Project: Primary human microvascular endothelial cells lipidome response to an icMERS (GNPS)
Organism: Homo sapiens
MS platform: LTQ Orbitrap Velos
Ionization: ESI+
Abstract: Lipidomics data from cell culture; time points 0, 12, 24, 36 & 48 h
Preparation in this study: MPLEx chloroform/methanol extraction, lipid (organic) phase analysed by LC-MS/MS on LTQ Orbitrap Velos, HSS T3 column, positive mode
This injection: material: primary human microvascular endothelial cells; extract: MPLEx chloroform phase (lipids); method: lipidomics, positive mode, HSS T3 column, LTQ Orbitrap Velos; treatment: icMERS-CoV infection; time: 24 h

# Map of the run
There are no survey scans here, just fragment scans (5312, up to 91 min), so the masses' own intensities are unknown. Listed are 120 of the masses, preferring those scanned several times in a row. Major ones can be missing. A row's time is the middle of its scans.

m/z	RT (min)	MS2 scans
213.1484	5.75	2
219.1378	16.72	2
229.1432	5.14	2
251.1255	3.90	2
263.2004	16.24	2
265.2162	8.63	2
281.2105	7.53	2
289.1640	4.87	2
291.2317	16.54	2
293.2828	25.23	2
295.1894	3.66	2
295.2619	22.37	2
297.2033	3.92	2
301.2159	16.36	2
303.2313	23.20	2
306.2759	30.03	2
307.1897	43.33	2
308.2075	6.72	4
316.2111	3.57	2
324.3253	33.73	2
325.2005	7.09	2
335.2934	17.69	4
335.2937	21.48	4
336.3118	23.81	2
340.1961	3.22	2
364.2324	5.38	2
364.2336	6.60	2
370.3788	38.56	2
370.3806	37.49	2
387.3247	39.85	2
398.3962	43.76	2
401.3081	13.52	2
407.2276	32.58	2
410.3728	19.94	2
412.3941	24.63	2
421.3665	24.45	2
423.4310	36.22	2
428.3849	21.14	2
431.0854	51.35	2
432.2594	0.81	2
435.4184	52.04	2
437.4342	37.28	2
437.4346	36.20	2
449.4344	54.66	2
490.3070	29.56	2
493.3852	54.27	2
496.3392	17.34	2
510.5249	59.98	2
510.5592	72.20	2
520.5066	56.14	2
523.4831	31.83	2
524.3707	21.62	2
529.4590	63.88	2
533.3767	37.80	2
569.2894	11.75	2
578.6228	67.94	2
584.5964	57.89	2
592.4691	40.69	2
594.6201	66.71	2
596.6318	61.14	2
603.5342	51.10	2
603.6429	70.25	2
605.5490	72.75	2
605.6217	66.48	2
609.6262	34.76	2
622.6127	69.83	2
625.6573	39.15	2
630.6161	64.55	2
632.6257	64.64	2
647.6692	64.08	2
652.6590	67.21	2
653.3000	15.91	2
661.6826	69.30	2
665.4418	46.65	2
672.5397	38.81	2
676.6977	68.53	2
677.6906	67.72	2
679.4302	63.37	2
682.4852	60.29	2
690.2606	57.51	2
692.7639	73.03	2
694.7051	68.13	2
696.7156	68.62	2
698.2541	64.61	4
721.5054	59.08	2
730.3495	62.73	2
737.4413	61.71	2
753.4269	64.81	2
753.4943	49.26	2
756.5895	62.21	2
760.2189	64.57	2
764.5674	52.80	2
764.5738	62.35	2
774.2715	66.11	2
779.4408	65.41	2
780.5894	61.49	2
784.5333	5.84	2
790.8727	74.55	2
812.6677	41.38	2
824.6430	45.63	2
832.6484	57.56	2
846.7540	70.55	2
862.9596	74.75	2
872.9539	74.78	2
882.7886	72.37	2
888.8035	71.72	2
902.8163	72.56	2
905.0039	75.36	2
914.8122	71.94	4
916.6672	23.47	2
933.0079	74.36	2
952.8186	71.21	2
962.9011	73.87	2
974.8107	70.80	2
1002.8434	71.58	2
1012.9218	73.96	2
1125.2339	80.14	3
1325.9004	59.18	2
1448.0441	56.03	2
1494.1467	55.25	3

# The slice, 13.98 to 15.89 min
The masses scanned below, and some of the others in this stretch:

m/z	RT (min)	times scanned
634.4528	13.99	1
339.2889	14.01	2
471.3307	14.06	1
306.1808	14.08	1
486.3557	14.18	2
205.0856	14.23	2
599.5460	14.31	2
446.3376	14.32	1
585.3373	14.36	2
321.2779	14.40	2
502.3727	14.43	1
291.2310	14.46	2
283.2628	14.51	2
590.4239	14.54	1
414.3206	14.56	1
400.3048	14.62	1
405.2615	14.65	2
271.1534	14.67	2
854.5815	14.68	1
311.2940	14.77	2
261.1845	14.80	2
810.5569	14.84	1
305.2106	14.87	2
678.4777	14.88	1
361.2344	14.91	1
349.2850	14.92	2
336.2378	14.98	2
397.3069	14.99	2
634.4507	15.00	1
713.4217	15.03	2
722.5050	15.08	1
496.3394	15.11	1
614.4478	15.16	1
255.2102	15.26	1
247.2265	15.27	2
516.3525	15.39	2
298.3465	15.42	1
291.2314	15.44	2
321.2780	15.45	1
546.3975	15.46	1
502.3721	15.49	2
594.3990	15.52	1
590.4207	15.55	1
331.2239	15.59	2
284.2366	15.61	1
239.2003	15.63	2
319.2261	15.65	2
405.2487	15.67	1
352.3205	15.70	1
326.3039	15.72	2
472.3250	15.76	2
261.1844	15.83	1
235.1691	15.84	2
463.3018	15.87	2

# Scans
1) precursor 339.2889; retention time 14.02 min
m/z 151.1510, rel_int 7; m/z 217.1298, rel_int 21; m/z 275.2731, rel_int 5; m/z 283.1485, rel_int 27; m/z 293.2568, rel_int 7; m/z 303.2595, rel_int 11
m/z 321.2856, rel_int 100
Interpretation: Ion formula C21H39O3+; adduct and structure open. A better scan would help confirm this. Some main peaks are unassigned, so the spectrum may be mixed.

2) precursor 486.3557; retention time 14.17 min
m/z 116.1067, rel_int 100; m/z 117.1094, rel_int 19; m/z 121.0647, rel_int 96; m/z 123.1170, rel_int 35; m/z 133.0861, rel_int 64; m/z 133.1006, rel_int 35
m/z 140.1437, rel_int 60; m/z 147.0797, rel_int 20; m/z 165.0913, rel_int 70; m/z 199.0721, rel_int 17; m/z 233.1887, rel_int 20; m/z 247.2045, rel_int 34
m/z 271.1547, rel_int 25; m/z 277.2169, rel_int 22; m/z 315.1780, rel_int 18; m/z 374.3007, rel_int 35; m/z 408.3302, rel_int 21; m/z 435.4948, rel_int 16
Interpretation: Low-mass fragments fit 165.0913 C10H13O2+, 140.1437 C9H18N+, 133.1006 C10H13+, 133.0861 C6H13O3+, 123.1170 C9H15+, 121.0647 C8H9O+. No confident formula. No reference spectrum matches.

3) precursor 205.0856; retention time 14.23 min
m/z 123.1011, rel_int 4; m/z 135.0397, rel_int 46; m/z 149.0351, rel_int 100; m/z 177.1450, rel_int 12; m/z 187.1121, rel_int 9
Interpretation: Tentative composition C12H13O3+. A better scan would help confirm this. Some main peaks are unassigned, so the spectrum may be mixed.

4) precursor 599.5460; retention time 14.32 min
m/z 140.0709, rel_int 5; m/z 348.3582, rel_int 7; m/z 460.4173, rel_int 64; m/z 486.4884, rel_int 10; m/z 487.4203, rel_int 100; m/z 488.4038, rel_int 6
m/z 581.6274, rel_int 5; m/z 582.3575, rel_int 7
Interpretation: Ion formula C35H67N8+; adduct and structure open. A better scan would help confirm this.

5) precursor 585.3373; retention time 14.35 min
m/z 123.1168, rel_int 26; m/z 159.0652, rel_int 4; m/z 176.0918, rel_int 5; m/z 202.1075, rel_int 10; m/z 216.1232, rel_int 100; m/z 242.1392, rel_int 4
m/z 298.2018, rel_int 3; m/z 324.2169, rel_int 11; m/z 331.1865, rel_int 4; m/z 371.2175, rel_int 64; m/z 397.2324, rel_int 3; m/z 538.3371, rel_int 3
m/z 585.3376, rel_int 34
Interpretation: Formula candidates: C29H49N2O10+, score 0.52. Under C29H49N2O10+: assigned product ions: 371.2175 C18H31N2O6+, 324.2169 C18H30NO4+, 242.1392 C12H20NO4+, 216.1232 C10H18NO4+, 202.1075 C9H16NO4+, 176.0918 C7H14NO4+, 159.0652 C7H11O4+, 123.1168 C9H15+. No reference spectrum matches.

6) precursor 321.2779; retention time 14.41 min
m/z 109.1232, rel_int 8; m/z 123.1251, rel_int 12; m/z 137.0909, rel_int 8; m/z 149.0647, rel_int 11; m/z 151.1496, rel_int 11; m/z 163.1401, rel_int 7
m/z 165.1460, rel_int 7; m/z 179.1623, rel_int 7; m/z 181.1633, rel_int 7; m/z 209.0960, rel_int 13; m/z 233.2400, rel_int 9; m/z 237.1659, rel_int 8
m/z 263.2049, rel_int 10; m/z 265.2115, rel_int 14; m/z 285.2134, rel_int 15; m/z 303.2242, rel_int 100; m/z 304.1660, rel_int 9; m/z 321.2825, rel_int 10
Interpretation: Ion formula C21H37O2+; adduct and structure open. A better scan would help confirm this. Some main peaks are unassigned, so the spectrum may be mixed.

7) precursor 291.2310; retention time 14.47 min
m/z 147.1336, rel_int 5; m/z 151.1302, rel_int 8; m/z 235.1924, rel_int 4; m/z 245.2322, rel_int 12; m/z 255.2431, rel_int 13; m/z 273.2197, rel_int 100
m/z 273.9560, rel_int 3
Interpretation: C19H31O2+; most likely C19H30O2 as [M+H]+. No structure assigned.

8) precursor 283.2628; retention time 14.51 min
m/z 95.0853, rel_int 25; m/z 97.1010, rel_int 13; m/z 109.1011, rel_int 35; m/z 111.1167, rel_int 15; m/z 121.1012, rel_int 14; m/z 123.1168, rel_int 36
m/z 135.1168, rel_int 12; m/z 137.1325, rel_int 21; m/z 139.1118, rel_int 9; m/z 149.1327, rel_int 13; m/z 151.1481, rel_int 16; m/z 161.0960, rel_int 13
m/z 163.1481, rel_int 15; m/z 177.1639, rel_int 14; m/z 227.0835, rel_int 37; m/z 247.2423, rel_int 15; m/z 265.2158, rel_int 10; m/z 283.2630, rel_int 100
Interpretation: C18H35O2+; most likely C18H34O2 as [M+H]+. No structure assigned.
Fragment ions:
- 283.2630 precursor
- 247.2423 C18H31+ loss of 2 H2O
- 151.1481 C11H19+
- 149.1327 C11H17+
- 139.1118 C9H15O+
- 137.1325 C10H17+
- 135.1168 C10H15+
- 123.1168 C9H15+
- 121.1012 C9H13+
- 111.1167 C8H15+
- 109.1011 C8H13+
- 97.1010 C7H13+
- 95.0853 C7H11+

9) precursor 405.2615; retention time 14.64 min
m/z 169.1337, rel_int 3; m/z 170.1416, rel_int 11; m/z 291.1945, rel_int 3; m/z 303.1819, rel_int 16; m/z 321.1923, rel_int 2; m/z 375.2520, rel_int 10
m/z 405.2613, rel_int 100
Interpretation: Ion formula C22H38NaO5+; adduct and structure open. Another ion of the same compound would help confirm this.

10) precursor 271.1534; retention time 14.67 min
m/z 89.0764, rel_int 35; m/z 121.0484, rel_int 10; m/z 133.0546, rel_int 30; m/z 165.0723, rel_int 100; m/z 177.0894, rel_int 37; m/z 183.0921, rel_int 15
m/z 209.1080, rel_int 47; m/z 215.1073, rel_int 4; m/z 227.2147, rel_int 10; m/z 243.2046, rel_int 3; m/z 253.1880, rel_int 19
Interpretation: Ion formula C14H23O5+; adduct and structure open. A better scan would help confirm this. Some main peaks are unassigned, so the spectrum may be mixed.

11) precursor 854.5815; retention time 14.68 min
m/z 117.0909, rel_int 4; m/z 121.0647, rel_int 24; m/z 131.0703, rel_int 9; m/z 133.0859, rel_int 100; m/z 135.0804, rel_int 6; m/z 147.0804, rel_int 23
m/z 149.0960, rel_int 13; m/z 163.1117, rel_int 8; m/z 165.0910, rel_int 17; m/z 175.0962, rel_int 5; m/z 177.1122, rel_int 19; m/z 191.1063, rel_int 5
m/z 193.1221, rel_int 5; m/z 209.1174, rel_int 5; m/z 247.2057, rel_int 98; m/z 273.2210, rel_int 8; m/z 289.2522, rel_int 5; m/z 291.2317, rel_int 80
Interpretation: [M+NH4]+ of C43H80O15; a weak lead is CCCCCCCCCc1ccc(OCCOCCOCCOCCOCCOCCOCCOCCOCCOCCOCCOCCOCCOCCO)cc1 or something close to it. Class: Phenol ethers.
Fragment ions:
- 291.2317 C19H31O2+
- 289.2522 C20H33O+
- 273.2210 C19H29O+
- 247.2057 C17H27O+
- 209.1174 C12H17O3+
- 193.1221 C12H17O2+
- 191.1063 C12H15O2+
- 177.1122 C8H17O4+
- 175.0962 C8H15O4+
- 165.0910 C10H13O2+
- 163.1117 C11H15O+
- 149.0960 C10H13O+
- 147.0804 C10H11O+
- 135.0804 C9H11O+
- 133.0859 C6H13O3+
- 131.0703 C6H11O3+
- 121.0647 C8H9O+
- 117.0909 C6H13O2+
Ranked candidates for C43H80O15 [M+NH4]+:
- CCCCCCCCCc1ccc(OCCOCCOCCOCCOCCOCCOCCOCCOCCOCCOCCOCCOCCOCCO)cc1 0.23
- CCC(C)CCC(CC)c1ccc(OCCOCCOCCOCCOCCOCCOCCOCCOCCOCCOCCOCCOCCOCCO)cc1 0.04
- CCCCCCC(C)(C)c1ccc(OCCOCCOCCOCCOCCOCCOCCOCCOCCOCCOCCOCCOCCOCCO)cc1 0.03
- something else 0.70

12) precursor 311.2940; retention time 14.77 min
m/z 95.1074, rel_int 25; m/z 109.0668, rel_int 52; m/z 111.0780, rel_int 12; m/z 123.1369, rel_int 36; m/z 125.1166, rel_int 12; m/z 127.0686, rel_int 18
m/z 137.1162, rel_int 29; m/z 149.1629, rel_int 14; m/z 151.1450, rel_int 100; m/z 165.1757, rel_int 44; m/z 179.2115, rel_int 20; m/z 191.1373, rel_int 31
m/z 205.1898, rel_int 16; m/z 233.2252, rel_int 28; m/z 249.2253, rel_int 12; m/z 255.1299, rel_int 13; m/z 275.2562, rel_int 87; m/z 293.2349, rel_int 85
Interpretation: Tentative composition C20H39O2+. Some main peaks are unassigned, so the spectrum may be mixed.

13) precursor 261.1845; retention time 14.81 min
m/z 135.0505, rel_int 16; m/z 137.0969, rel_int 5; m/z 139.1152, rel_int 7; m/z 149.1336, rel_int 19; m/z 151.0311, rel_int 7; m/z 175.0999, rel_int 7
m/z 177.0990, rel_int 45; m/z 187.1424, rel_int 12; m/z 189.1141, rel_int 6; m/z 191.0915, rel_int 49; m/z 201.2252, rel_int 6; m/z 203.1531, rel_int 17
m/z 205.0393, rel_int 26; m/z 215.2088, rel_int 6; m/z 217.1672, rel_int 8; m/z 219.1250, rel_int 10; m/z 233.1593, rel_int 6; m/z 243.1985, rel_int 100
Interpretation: Ion formula C17H25O2+; adduct and structure open. A better scan would help confirm this. Some main peaks are unassigned, so the spectrum may be mixed.

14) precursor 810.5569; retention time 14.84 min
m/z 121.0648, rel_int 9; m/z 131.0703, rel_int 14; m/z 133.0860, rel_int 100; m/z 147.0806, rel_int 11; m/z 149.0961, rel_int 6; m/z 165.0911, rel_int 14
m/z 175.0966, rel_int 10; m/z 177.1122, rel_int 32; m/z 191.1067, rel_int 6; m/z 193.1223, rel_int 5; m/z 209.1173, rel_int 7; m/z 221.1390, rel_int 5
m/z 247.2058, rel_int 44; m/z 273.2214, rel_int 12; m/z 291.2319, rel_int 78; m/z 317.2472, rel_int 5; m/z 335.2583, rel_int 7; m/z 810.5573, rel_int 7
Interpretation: [M+NH4]+ of C41H76O14; a weak lead is CCCCCCCCCc1ccc(OCCOCCOCCOCCOCCOCCOCCOCCOCCOCCOCCOCCOCCO)cc1 or something close to it. Class: Phenol ethers.
Fragment ions:
- 810.5573 precursor
- 335.2583 C21H35O3+
- 317.2472 C21H33O2+
- 291.2319 C19H31O2+
- 273.2214 C19H29O+
- 247.2058 C17H27O+
- 221.1390 C10H21O5+
- 209.1173 C12H17O3+
- 193.1223 C12H17O2+
- 191.1067 C12H15O2+
- 177.1122 C8H17O4+
- 175.0966 C8H15O4+
- 165.0911 C10H13O2+
- 149.0961 C10H13O+
- 147.0806 C10H11O+
- 133.0860 C6H13O3+
- 131.0703 C6H11O3+
- 121.0648 C8H9O+
Ranked candidates for C41H76O14 [M+NH4]+:
- CCCCCCCCCc1ccc(OCCOCCOCCOCCOCCOCCOCCOCCOCCOCCOCCOCCOCCO)cc1 0.38
- CCC(C)CCC(CC)c1ccc(OCCOCCOCCOCCOCCOCCOCCOCCOCCOCCOCCOCCOCCO)cc1 0.06
- CCCCCCC(C)(C)c1ccc(OCCOCCOCCOCCOCCOCCOCCOCCOCCOCCOCCOCCOCCO)cc1 0.05
- CCCCCC(C)(CC)c1ccc(OCCOCCOCCOCCOCCOCCOCCOCCOCCOCCOCCOCCOCCO)cc1 0.04
- something else 0.47

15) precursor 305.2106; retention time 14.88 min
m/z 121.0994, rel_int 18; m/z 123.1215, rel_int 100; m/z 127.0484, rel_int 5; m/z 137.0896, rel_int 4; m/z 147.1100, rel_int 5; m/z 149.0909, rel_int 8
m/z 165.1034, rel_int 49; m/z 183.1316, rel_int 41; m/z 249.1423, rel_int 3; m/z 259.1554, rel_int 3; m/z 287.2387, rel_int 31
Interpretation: Ion formula C19H29O3+; adduct and structure open. A better scan would help confirm this. Some main peaks are unassigned, so the spectrum may be mixed.

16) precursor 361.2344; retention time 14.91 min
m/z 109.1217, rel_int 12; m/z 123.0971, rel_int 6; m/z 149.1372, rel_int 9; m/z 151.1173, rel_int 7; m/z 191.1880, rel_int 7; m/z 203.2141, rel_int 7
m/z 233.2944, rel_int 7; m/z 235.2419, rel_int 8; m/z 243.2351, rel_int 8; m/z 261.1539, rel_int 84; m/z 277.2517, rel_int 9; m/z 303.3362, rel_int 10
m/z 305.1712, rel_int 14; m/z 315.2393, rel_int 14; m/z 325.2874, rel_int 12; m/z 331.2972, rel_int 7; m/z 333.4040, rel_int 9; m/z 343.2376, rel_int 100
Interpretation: Tentative composition C20H34NaO4+. Another ion of the same compound would help confirm this. Some main peaks are unassigned, so the spectrum may be mixed.

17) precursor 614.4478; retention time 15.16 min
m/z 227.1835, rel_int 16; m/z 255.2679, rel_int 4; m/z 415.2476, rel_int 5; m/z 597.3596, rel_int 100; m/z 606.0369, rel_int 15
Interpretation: Ion formula C30H64NO11+; adduct and structure open. A better scan would help confirm this. Some main peaks are unassigned, so the spectrum may be mixed.

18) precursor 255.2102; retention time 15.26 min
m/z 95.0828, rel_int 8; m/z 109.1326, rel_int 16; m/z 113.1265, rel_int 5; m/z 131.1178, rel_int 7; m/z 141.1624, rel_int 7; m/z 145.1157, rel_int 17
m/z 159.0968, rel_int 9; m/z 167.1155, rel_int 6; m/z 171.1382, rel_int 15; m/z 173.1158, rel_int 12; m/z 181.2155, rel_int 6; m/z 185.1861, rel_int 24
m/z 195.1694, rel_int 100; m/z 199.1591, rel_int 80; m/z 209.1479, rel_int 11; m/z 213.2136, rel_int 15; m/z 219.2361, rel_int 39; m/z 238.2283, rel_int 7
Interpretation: No confident formula. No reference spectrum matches.

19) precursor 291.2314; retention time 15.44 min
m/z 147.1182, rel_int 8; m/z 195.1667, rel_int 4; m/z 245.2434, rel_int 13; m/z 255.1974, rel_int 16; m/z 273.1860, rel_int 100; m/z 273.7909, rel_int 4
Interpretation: Ion formula C19H31O2+; adduct and structure open. A better scan would help confirm this. Some main peaks are unassigned, so the spectrum may be mixed.

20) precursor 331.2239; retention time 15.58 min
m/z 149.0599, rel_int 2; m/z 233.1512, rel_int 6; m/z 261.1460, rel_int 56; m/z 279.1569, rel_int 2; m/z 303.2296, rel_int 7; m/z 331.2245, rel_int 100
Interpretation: Mass differences fit CO to 303.2296. Formula candidates: C19H32NaO3+, score 0.43. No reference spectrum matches.

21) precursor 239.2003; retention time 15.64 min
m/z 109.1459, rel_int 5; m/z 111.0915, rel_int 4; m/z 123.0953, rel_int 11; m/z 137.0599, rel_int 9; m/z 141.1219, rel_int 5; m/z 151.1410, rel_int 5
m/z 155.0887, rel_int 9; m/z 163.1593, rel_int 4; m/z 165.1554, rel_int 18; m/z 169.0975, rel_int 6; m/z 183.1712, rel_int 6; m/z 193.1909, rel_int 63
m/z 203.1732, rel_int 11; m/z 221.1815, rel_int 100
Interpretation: Tentative composition C15H27O2+. A better scan would help confirm this. Some main peaks are unassigned, so the spectrum may be mixed.

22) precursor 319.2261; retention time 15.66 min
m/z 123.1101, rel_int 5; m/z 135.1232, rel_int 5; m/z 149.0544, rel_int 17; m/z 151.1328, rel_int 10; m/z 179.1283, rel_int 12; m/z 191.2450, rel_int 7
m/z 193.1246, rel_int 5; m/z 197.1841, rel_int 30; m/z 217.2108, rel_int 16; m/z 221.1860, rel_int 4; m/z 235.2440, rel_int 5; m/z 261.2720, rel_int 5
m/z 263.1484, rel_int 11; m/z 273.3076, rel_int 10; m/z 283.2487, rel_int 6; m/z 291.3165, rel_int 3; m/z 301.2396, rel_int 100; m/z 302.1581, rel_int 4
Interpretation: Tentative composition C20H31O3+. Some main peaks are unassigned, so the spectrum may be mixed.

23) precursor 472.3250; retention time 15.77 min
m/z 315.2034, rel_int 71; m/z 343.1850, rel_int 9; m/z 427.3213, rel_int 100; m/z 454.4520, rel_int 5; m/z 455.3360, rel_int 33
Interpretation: Tentative composition C25H46NO7+. A better scan would help confirm this. Some main peaks are unassigned, so the spectrum may be mixed.

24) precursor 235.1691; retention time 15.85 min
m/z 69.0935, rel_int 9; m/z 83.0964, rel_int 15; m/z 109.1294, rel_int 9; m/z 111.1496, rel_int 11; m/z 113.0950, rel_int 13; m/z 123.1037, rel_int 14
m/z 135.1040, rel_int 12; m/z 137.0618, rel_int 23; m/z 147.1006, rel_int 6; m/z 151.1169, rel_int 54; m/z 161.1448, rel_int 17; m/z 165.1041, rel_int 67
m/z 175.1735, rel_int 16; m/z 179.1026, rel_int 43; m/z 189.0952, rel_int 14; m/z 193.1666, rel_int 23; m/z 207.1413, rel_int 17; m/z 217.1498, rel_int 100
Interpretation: Ion formula C15H23O2+; adduct and structure open. A better scan would help confirm this. Some main peaks are unassigned, so the spectrum may be mixed.

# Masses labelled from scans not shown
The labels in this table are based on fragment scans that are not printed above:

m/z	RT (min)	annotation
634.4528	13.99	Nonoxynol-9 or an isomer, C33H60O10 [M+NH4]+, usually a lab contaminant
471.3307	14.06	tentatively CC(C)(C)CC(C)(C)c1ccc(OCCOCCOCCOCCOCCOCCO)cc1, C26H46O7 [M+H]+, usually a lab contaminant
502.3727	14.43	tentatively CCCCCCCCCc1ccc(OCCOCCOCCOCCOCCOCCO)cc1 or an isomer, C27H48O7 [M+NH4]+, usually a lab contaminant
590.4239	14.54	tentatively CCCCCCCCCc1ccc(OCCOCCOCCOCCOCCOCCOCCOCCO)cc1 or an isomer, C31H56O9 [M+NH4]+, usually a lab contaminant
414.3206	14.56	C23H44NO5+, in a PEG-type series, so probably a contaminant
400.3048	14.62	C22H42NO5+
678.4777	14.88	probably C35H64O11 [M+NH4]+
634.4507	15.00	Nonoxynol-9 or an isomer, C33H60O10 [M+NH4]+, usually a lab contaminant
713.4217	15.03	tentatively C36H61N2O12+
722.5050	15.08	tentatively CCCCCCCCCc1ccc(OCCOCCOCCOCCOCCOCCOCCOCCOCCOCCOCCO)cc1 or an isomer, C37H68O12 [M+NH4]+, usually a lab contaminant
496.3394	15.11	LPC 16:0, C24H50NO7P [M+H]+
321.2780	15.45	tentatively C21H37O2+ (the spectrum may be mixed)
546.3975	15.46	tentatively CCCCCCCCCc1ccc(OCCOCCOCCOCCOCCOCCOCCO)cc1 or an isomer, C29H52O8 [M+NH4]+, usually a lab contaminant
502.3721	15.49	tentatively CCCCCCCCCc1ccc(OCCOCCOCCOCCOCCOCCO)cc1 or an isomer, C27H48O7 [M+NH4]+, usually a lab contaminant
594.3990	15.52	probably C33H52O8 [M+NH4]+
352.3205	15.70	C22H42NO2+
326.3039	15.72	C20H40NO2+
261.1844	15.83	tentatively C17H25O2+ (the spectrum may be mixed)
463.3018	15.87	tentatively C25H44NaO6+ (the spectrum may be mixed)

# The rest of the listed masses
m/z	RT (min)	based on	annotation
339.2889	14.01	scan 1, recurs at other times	probably C21H39O3+ (the spectrum may be mixed) (perhaps background, or a peak's tail)
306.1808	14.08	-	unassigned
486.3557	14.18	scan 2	unassigned
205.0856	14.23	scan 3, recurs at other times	tentatively C12H13O3+ (the spectrum may be mixed) (perhaps background, or a peak's tail)
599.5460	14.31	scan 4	probably C35H67N8+
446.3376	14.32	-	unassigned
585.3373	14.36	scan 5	unassigned
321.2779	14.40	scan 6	probably C21H37O2+ (the spectrum may be mixed)
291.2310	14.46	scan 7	probably C19H30O2 [M+H]+
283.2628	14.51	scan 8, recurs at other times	probably C18H34O2 [M+H]+ (perhaps background, or a peak's tail)
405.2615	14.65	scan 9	probably C22H38NaO5+
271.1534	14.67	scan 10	probably C14H23O5+ (the spectrum may be mixed)
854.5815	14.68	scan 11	tentatively CCCCCCCCCc1ccc(OCCOCCOCCOCCOCCOCCOCCOCCOCCOCCOCCOCCOCCOCCO)cc1 or an isomer, C43H80O15 [M+NH4]+, usually a lab contaminant
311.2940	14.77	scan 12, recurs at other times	tentatively C20H39O2+ (the spectrum may be mixed) (perhaps background, or a peak's tail)
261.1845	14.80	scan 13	probably C17H25O2+ (the spectrum may be mixed)
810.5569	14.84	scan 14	tentatively CCCCCCCCCc1ccc(OCCOCCOCCOCCOCCOCCOCCOCCOCCOCCOCCOCCOCCO)cc1 or an isomer, C41H76O14 [M+NH4]+, usually a lab contaminant
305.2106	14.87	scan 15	probably C19H29O3+ (the spectrum may be mixed)
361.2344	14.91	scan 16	tentatively C20H34NaO4+ (the spectrum may be mixed)
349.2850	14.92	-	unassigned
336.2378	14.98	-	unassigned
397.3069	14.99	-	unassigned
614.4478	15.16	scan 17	probably C30H64NO11+ (the spectrum may be mixed)
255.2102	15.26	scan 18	unassigned
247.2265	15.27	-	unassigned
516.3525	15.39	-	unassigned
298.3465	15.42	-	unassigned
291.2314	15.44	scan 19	probably C19H31O2+ (the spectrum may be mixed)
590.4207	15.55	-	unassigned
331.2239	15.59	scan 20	unassigned
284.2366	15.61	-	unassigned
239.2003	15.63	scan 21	tentatively C15H27O2+ (the spectrum may be mixed)
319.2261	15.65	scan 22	tentatively C20H31O3+ (the spectrum may be mixed)
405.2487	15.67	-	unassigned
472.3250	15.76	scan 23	tentatively C25H46NO7+ (the spectrum may be mixed)
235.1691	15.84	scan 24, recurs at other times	probably C15H23O2+ (the spectrum may be mixed) (perhaps background, or a peak's tail)